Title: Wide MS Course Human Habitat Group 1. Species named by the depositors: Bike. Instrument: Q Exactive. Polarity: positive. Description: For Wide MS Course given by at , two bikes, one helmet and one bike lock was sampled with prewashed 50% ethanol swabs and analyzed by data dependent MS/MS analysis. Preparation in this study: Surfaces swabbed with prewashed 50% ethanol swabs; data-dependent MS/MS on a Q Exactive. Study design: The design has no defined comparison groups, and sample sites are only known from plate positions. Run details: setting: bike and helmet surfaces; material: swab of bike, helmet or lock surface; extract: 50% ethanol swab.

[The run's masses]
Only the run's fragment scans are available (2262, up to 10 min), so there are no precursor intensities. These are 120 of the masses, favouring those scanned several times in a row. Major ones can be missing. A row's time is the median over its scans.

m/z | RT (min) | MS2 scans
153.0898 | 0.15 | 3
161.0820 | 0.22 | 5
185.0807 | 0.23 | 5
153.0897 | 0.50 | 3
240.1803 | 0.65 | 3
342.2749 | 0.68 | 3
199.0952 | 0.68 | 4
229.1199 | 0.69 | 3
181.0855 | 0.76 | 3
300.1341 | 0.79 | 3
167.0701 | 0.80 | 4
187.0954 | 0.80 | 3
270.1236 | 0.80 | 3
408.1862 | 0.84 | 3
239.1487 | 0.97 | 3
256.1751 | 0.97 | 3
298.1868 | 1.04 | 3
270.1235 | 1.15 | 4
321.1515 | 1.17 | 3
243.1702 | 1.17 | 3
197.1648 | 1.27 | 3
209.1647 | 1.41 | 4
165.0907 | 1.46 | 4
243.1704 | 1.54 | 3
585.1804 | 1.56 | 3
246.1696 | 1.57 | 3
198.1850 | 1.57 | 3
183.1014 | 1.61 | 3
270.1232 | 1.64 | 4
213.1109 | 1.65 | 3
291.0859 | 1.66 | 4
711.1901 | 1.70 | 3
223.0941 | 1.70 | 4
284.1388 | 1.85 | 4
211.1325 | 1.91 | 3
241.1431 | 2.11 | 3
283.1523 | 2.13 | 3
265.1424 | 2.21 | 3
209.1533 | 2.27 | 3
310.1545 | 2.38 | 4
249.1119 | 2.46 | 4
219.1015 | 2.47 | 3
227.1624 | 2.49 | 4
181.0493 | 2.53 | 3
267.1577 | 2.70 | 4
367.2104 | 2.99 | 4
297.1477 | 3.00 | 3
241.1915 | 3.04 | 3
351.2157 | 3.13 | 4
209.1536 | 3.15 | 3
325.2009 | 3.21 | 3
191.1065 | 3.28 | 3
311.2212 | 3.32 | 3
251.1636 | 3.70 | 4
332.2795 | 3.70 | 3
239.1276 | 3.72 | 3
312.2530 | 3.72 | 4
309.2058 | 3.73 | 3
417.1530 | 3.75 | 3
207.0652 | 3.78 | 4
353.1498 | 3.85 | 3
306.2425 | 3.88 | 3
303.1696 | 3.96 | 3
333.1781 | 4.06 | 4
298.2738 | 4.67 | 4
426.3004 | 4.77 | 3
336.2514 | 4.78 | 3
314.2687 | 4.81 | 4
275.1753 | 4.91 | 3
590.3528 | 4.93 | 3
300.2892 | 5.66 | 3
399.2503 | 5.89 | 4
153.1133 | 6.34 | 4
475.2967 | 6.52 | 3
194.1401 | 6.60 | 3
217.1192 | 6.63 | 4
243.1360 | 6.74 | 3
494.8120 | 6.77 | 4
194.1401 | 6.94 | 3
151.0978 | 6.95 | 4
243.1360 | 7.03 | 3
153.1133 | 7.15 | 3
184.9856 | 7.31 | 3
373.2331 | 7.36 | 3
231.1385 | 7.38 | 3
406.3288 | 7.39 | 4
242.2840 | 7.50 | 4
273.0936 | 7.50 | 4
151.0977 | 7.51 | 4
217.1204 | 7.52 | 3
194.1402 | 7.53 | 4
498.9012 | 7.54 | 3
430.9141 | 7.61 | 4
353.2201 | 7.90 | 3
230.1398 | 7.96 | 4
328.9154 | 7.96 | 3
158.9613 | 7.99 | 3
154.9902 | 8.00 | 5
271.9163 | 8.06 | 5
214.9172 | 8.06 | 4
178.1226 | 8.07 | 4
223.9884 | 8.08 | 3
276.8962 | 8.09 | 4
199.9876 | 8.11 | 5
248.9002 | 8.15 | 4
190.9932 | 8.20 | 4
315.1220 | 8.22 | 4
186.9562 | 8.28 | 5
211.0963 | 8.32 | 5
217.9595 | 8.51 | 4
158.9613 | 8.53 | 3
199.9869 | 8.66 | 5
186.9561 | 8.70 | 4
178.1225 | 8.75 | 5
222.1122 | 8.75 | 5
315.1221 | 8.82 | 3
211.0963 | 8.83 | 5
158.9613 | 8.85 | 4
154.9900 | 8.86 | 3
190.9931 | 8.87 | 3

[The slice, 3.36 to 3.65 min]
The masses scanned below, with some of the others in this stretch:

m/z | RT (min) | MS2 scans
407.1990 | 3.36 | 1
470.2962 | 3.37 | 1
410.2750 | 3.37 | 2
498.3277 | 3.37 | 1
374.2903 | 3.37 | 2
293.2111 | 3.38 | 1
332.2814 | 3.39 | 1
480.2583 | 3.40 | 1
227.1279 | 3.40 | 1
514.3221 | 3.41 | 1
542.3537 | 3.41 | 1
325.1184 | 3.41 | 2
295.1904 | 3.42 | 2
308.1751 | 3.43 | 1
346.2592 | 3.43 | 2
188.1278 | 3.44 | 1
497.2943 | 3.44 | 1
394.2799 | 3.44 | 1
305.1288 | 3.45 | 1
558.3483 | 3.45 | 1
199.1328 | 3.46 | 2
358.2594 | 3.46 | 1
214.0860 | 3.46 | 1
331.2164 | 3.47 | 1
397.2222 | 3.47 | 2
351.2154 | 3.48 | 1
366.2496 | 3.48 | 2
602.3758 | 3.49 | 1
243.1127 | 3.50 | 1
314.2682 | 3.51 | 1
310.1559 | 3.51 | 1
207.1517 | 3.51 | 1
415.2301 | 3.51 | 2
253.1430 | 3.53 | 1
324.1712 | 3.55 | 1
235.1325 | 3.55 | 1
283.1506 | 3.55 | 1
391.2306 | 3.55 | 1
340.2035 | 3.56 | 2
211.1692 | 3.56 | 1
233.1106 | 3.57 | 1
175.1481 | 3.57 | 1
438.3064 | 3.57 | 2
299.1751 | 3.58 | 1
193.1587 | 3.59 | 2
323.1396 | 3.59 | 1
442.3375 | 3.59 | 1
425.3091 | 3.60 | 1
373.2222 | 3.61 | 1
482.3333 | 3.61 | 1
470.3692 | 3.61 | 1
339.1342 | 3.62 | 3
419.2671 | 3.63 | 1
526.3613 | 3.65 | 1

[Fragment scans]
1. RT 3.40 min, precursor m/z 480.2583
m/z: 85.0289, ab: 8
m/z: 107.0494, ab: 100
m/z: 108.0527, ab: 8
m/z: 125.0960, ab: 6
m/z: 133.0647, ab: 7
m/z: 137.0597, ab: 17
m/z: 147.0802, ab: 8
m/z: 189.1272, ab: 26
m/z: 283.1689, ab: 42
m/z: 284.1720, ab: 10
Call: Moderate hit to 2-[1,7-bis(4-hydroxyphenyl)heptan-3-yloxy]-6-(hydroxymethyl)oxane-3,4,5-triol, OCC1OC(OC(CCCCc2ccc(O)cc2)CCc2ccc(O)cc2)C(O)C(O)C1O; C25H34O8 as [M+NH4]+. The formula is firmer than the structure.

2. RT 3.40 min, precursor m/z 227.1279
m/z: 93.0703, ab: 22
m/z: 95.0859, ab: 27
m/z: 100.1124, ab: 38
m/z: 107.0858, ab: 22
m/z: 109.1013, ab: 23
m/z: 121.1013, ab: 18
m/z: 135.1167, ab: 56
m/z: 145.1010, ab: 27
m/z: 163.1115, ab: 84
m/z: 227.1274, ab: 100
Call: Likely formula C12H18O4 ([M+H]+, ion C12H19O4+). (p = 0.86)

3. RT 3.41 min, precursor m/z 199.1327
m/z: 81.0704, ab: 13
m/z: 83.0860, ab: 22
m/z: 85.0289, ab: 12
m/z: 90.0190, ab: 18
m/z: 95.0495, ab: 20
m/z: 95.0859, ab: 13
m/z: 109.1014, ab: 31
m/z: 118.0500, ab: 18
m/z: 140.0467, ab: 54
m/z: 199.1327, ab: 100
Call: Likely formula C11H18O3 ([M+H]+, ion C11H19O3+). (p = 0.88)

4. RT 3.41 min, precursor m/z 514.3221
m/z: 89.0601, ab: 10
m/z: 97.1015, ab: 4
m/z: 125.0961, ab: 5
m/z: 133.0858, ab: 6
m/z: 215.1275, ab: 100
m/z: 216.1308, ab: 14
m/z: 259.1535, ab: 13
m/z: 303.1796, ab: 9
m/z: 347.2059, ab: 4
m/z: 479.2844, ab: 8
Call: Likely formula C23H44O11 ([M+NH4]+, ion C23H48NO11+). (p = 0.87).
Possible structures for C23H44O11 [M+NH4]+ (probability): 15% O=C(O)CCCCCCCC(=O)OCCOCCOCCOCCOCCOCCOCCO (in silico); 7% O=C(CCCCCCCC(=O)OCCOCCOCCOCCO)OCCOCCOCCO (in silico); 78% other

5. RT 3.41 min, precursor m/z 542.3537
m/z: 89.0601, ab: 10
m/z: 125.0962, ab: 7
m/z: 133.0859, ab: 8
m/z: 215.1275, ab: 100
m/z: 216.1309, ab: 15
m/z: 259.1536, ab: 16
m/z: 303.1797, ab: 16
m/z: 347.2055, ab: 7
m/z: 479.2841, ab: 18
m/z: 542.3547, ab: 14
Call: Likely formula C25H48O11 ([M+NH4]+, ion C25H52NO11+). (p = 0.90)

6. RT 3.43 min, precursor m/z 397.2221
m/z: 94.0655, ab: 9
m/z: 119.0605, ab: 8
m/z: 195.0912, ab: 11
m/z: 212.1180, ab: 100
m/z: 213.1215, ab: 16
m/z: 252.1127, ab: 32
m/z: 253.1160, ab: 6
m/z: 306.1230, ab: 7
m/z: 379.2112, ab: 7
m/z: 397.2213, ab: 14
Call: By mass alone: 119.0605 C7H7N2+, 94.0655 C6H8N+.

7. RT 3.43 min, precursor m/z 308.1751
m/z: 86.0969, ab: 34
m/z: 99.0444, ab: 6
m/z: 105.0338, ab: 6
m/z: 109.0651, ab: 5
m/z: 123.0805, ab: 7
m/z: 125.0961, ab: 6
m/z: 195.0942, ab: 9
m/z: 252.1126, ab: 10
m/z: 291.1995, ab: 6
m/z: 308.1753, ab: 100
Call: Candidate ion formulas, none certain: C19H22N3O+ 0.28. Mass differences fit C4H8 to 252.1126. By mass alone: 125.0961 C8H13O+, 123.0805 C8H11O+, 109.0651 C7H9O+, 99.0444 C5H7O2+, 86.0969 C5H12N+. Possible markers: 86.0969 (leucine or isoleucine immonium).

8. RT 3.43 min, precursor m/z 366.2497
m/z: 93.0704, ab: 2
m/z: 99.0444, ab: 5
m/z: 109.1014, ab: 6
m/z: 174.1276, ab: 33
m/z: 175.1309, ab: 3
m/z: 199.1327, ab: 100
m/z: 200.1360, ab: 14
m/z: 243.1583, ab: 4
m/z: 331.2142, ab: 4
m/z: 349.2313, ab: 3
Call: By mass alone: 174.1276 C12H16N+, 109.1014 C8H13+, 99.0444 C5H7O2+.

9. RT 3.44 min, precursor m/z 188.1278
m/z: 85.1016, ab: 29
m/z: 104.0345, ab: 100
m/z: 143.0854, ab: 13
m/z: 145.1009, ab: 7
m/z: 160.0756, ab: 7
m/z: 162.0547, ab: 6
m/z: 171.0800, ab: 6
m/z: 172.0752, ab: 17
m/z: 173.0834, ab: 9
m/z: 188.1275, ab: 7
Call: Peaks explained: 104.0345 C3H6NO3+, 85.1016 C6H13+. Likely formula C9H17NO3 ([M+H]+, ion C9H18NO3+). (p = 0.83) Likely class: Carboxylic acids and derivatives.

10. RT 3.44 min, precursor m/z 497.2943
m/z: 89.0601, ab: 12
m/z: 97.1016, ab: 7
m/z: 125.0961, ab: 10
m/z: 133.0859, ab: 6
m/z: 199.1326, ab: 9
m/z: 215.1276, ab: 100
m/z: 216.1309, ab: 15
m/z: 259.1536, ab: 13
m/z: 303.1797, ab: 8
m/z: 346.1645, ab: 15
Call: Comes out with scan 4, and together they fit one molecule, C23H44O11, as [M+NH4]+ there and [M+H]+ here. The ion is then C23H45O11+.
Possible structures for C23H44O11 [M+H]+ (probability): 8% O=C(CCCCCCCC(=O)OCCOCCOCCOCCO)OCCOCCOCCO (in silico); 5% O=C(O)CCCCCCCC(=O)OCCOCCOCCOCCOCCOCCOCCO (in silico); 87% other

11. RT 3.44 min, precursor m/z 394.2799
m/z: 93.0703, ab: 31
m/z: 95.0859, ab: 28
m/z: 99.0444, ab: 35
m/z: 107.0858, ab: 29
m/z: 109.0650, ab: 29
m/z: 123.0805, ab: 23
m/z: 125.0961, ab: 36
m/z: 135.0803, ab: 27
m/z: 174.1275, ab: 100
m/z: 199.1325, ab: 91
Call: Candidate ion formulas, none certain: C19H40NO7+ 0.82. The first would be C19H36O7 as [M+NH4]+. By mass alone: 174.1275 C12H16N+, 125.0961 C8H13O+, 109.0650 C7H9O+, 99.0444 C5H7O2+, 93.0703 C7H9+.

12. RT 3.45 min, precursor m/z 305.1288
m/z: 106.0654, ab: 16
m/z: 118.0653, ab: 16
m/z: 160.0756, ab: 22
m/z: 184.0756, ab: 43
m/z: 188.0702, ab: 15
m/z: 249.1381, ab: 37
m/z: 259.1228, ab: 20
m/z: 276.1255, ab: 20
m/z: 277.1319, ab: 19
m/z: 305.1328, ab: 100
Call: Candidate ion formulas, none certain: C19H17N2O2+ 0.78. The first would be C19H16N2O2 as [M+H]+. Assuming C19H17N2O2+: fragment formulas: 249.1381 C17H17N2+, 184.0756 C12H10NO+. Mass differences fit CH2O2 to 259.1228.

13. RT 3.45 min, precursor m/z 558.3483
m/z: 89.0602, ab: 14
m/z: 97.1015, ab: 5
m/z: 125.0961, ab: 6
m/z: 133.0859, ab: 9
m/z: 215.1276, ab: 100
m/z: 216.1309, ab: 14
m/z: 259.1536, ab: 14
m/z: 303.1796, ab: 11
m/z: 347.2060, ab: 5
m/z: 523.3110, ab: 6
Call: Likely formula C25H48O12 ([M+NH4]+, ion C25H52NO12+). (p = 0.99).
Possible structures for C25H48O12 [M+NH4]+ (probability): 13% O=C(O)CCCCCCCC(=O)OCCOCCOCCOCCOCCOCCOCCOCCO (in silico); 9% O=C(CCCCCCCC(=O)OCCOCCOCCOCCO)OCCOCCOCCOCCO (in silico); 78% other

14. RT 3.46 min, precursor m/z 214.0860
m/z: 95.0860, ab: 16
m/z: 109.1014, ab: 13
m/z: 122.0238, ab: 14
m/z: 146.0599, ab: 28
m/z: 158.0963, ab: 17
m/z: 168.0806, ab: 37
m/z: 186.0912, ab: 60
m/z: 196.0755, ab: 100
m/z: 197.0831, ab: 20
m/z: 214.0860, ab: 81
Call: Ion formula C13H12NO2+; adduct and structure open. (p = 0.98)

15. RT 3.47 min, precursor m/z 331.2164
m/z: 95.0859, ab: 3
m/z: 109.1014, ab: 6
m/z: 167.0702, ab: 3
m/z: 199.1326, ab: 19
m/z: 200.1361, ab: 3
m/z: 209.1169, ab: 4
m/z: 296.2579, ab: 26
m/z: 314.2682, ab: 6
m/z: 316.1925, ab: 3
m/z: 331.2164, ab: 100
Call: By mass alone: 109.1014 C8H13+, 95.0859 C7H11+.

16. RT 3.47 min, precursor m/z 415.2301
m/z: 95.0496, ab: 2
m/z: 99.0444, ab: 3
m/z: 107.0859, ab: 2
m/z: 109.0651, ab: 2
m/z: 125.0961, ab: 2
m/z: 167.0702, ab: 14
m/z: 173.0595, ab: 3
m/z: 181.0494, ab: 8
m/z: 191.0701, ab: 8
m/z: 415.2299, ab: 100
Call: Candidate ion formulas, none certain: C19H36NaO8+ 0.11. By mass alone: 125.0961 C8H13O+, 109.0651 C7H9O+, 107.0859 C8H11+, 99.0444 C5H7O2+, 95.0496 C6H7O+.

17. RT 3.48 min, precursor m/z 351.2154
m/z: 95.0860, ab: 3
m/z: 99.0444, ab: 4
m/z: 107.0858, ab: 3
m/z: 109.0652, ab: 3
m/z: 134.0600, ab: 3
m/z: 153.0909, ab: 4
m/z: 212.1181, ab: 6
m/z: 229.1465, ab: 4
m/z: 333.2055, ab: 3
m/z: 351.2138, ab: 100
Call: Mass differences fit H2O to 333.2055. By mass alone: 109.0652 C7H9O+, 107.0858 C8H11+, 99.0444 C5H7O2+, 95.0860 C7H11+.

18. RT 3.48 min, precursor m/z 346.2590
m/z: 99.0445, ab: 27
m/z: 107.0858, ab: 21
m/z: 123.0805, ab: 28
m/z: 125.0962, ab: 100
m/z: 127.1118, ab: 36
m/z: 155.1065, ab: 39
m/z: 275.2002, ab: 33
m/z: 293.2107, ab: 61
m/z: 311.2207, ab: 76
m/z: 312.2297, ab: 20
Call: Likely formula C18H32O5 ([M+NH4]+, ion C18H36NO5+). (p = 0.89)

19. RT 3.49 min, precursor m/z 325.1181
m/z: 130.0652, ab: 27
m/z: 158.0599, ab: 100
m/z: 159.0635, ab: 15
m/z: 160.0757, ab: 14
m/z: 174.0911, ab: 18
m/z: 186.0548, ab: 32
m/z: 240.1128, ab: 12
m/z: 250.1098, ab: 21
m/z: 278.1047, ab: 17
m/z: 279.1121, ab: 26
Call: Tentative composition C18H17N2O4+. (p = 0.65)

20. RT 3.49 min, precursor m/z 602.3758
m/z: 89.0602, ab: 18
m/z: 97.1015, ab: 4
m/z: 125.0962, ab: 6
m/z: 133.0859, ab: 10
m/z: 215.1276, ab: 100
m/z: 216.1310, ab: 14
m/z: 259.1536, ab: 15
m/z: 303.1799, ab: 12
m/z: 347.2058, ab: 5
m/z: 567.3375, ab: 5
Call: Fragments: 215.1276 C11H19O4+, 89.0602 C4H9O2+. Likely formula C27H52O13 ([M+NH4]+, ion C27H56NO13+). (p = 0.97).
Possible structures for C27H52O13 [M+NH4]+ (probability): 15% O=C(O)CCCCCCCC(=O)OCCOCCOCCOCCOCCOCCOCCOCCOCCO (in silico); 7% O=C(CCCCCCCC(=O)OCCOCCOCCOCCOCCO)OCCOCCOCCOCCO (in silico); 78% other

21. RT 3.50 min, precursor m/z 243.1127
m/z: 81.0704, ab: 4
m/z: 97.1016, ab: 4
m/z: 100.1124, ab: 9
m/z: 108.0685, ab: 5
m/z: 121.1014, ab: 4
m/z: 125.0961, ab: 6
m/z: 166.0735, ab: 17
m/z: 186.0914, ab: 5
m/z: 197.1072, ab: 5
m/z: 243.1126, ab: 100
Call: Fragments: 197.1072 C13H13N2+, 186.0914 C12H12NO+, 81.0704 C6H9+. Tentative composition C14H15N2O2+. (p = 0.84)

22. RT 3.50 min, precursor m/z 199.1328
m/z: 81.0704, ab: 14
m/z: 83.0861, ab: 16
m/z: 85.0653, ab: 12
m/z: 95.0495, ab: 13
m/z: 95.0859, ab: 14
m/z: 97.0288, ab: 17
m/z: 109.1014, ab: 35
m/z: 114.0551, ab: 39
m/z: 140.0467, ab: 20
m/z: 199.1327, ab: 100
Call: Likely formula C11H18O3 ([M+H]+, ion C11H19O3+). (p = 0.88)

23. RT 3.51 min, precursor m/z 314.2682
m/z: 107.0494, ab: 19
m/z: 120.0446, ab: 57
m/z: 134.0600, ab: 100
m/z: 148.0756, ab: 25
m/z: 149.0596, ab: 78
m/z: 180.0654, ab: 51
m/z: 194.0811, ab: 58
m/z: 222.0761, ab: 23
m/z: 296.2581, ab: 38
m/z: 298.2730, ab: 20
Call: Peaks explained: 296.2581 C18H34NO2+, 107.0494 C7H7O+. Tentative composition C18H36NO3+.

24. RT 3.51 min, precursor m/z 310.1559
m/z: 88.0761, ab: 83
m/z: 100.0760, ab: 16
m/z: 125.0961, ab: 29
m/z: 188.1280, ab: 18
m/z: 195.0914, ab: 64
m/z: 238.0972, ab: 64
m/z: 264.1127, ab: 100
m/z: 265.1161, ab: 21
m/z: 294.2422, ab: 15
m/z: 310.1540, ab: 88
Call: By mass alone: 125.0961 C8H13O+, 100.0760 C5H10NO+, 88.0761 C4H10NO+.

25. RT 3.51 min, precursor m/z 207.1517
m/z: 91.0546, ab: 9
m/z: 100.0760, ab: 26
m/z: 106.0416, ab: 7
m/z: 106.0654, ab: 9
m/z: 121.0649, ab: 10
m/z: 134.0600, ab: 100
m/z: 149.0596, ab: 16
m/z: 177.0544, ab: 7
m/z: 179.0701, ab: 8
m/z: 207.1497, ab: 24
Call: Unassigned.

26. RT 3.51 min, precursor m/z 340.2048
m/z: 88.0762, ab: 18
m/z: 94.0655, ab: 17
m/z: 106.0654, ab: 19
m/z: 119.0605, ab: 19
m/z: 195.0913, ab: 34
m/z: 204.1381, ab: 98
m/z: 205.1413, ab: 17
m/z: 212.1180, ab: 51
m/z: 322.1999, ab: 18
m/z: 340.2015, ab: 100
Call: By mass alone: 119.0605 C7H7N2+, 106.0654 C7H8N+, 94.0655 C6H8N+, 88.0762 C4H10NO+.

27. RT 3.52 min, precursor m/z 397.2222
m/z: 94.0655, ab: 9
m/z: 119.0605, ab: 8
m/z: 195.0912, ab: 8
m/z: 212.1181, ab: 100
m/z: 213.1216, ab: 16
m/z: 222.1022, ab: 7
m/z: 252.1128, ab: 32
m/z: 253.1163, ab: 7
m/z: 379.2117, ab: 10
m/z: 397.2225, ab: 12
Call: By mass alone: 119.0605 C7H7N2+, 94.0655 C6H8N+.

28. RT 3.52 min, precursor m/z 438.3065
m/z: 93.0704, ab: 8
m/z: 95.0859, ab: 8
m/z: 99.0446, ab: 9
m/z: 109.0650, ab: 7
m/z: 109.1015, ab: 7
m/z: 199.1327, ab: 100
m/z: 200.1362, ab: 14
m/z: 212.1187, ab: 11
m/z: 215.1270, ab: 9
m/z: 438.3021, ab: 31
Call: Tentative composition C21H44NO8+. Another ion of the same compound would help confirm this. (p = 0.74)

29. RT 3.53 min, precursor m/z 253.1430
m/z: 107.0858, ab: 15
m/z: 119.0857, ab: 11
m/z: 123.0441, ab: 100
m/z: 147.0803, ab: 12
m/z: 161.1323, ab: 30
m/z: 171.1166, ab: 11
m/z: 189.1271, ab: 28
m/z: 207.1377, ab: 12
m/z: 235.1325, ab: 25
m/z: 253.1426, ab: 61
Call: Likely formula C14H20O4 ([M+H]+, ion C14H21O4+). (p = 0.82)

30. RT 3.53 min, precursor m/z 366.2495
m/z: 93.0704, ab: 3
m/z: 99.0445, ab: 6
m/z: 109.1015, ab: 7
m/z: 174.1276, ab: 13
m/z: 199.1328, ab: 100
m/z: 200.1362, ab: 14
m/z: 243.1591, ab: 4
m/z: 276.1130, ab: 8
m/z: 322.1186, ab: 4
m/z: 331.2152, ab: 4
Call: Candidate ion formulas, none certain: C17H36NO7+ 0.23. By mass alone: 174.1276 C12H16N+, 109.1015 C8H13+, 99.0445 C5H7O2+.

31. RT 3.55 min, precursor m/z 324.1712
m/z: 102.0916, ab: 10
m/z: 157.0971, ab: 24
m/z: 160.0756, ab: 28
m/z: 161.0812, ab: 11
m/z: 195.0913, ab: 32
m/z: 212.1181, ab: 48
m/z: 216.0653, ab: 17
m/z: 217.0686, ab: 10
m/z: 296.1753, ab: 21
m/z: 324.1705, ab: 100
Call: Candidate ion formulas, none certain: C19H22N3O2+ 0.09. By mass alone: 157.0971 C7H13N2O2+, 102.0916 C5H12NO+.

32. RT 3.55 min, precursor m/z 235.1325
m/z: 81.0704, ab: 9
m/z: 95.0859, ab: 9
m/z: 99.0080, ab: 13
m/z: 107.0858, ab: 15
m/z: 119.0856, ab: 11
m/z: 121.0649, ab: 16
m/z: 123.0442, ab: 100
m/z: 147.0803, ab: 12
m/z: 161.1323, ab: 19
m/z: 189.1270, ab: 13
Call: Appears at about the same time as scan 29, and together they fit one molecule, C14H20O4, as [M+H]+ there and [M+H-H2O]+ here. So this ion is probably C14H19O3+.

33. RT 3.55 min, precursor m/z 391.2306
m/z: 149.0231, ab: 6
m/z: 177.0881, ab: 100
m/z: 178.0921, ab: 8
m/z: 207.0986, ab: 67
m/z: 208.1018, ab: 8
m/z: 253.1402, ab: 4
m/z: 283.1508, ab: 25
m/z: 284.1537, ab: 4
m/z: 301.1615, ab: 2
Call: Assigned ions: 253.1402 C9H21N2O6+, 207.0986 C8H11N6O+, 177.0881 C7H9N6+. [M+H]+, C15H30N6O6, COCN(COC)c1nc(N(COC)COC)nc(N(COC)COC)n1, Hexa(methoxymethyl)melamine [level 2]. (Organic nitrogen compounds / Organonitrogen compounds)

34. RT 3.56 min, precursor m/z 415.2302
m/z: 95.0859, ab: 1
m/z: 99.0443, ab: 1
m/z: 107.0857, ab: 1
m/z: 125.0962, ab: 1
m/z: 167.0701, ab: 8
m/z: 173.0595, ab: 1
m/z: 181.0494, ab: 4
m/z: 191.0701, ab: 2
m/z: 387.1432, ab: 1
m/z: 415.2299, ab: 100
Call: By mass alone: 125.0962 C8H13O+, 107.0857 C8H11+, 99.0443 C5H7O2+, 95.0859 C7H11+.

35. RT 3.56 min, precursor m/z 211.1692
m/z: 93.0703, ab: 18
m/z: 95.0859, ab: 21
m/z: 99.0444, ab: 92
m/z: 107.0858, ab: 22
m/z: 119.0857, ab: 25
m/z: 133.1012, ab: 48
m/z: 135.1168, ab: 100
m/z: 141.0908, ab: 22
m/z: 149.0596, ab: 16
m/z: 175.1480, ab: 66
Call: Assigned product ions: 135.1168 C10H15+, 99.0444 C5H7O2+. Likely formula C13H22O2 ([M+H]+, ion C13H23O2+). (p = 0.97)

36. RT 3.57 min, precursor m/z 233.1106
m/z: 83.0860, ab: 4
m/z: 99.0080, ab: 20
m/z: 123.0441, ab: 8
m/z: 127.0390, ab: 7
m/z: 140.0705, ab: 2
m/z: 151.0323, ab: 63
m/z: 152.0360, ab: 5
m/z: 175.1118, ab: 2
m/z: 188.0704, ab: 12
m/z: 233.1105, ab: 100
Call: Tentative composition C13H17N2S+. The call may need more than this one scan. (p = 0.84).
Possible structures for C13H16N2S [M+H]+ (probability): 24% N-Cyclohexyl-1,3-benzothiazol-2-amine, c1ccc2sc(NC3CCCCC3)nc2c1; 76% other

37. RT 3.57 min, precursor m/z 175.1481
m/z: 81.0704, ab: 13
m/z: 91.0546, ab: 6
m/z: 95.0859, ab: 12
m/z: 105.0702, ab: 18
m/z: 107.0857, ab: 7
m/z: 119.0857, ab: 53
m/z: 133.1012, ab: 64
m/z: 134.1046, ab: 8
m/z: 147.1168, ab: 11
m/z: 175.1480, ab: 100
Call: Appears at about the same time as scan 35, and together they fit one molecule, C13H22O2, as [M+H]+ there and [M+H-2H2O]+ here. So this ion is probably C13H19+.
Possible structures for C13H20O [M+H-H2O]+ (probability): 12% 2,5,5-trimethyl-1,3,6,7-tetrahydronaphthalen-2-ol, CC1(O)CC=C2C(=CCCC2(C)C)C1; 3% CC1=CC2=CC(O)CC(C)(C)C2CC1 (in silico); 85% other

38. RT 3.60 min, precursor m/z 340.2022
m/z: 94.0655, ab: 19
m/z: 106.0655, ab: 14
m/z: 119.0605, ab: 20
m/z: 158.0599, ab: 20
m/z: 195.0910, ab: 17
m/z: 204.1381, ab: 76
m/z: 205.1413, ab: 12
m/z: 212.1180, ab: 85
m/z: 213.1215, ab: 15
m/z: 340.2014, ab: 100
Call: Candidate ion formulas, none certain: C20H26N3O2+ 0.41. By mass alone: 119.0605 C7H7N2+, 106.0655 C7H8N+, 94.0655 C6H8N+.

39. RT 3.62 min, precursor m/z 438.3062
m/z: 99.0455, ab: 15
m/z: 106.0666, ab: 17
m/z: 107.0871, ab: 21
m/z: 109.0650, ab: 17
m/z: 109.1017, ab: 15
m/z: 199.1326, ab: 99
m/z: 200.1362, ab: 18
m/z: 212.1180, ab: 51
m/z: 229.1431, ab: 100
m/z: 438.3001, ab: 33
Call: By mass alone: 109.1017 C8H13+, 109.0650 C7H9O+.

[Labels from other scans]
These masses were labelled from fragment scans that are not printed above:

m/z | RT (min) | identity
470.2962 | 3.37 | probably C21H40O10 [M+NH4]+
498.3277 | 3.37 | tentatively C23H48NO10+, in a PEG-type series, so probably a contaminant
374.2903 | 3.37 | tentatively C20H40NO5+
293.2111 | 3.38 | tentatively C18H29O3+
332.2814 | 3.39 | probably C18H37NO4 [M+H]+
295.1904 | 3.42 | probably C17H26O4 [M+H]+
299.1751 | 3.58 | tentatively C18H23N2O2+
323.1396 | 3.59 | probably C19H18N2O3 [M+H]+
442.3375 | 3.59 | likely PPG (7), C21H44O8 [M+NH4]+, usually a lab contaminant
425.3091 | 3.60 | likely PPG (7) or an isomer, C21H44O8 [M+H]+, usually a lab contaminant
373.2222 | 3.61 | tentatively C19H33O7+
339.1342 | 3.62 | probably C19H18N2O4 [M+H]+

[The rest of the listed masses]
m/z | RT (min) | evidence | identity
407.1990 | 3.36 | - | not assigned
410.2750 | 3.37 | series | probably an ethoxylated polymer, one of a series 44.026 Da apart in neutral mass
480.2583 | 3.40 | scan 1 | tentatively 2-[1,7-bis(4-hydroxyphenyl)heptan-3-yloxy]-6-(hydroxymethyl)oxane-3,4,5-triol or an isomer, C25H34O8 [M+NH4]+
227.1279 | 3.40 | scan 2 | probably C12H18O4 [M+H]+
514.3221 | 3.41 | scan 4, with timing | probably [M+NH4]+ of the molecule that gives 497.2943 (C23H44O11)
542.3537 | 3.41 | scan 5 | probably C25H48O11 [M+NH4]+, in a PEG-type series, so probably a contaminant
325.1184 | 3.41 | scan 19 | tentatively C18H17N2O4+
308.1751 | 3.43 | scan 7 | not assigned
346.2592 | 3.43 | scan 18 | probably C18H32O5 [M+NH4]+
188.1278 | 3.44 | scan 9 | probably C9H17NO3 [M+H]+
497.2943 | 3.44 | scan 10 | probably C23H44O11 [M+H]+
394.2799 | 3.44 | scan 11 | not assigned
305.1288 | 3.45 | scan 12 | not assigned
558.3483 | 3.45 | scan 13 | probably C25H48O12 [M+NH4]+
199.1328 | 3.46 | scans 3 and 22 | probably C11H18O3 [M+H]+
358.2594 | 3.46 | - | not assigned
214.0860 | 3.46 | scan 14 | C13H12NO2+
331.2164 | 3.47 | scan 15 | not assigned
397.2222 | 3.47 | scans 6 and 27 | not assigned
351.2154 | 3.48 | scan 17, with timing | probably [M+Na]+ of the molecule that gives 346.2592 (C18H32O5)
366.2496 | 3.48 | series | probably an ethoxylated polymer, one of a series 44.026 Da apart in neutral mass
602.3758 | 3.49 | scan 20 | probably C27H52O13 [M+NH4]+
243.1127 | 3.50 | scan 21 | tentatively C14H15N2O2+
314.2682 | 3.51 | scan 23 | tentatively C18H36NO3+
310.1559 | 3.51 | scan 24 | not assigned
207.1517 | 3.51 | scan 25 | not assigned
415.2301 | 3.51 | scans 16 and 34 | not assigned
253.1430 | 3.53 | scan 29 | probably C14H20O4 [M+H]+
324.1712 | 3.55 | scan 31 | not assigned
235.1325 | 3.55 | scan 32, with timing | probably [M+H-H2O]+ of the molecule that gives 253.1430 (C14H20O4)
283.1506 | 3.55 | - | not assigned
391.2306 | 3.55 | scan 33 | putatively Hexa(methoxymethyl)melamine, C15H30N6O6 [M+H]+, usually a lab contaminant
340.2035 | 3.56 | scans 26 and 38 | not assigned
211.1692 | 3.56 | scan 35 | probably C13H22O2 [M+H]+
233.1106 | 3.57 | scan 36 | tentatively C13H17N2S+
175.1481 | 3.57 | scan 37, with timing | probably [M+H-2H2O]+ of the molecule that gives 211.1692 (C13H22O2)
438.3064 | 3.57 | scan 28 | tentatively C21H44NO8+
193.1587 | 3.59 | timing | probably [M+H-H2O]+ of the molecule that gives 211.1692 (C13H22O2)
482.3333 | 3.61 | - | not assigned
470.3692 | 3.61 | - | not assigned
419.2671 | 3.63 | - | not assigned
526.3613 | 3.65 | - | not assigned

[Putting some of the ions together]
- At 3.43 min, 2 masses probably come from one molecule, C18H32O5: 346.2592 [M+NH4]+ and 351.2154 [M+Na]+.
- At 3.44 min, 2 masses probably come from one molecule, C23H44O11: 497.2943 [M+H]+ and 514.3221 [M+NH4]+.
- At 3.53 min, 2 masses probably come from one molecule, C14H20O4: 253.1430 [M+H]+ and 235.1325 [M+H-H2O]+.
- At 3.56 min, 3 masses probably come from one molecule, C13H22O2: 211.1692 [M+H]+, 193.1587 [M+H-H2O]+ and 175.1481 [M+H-2H2O]+.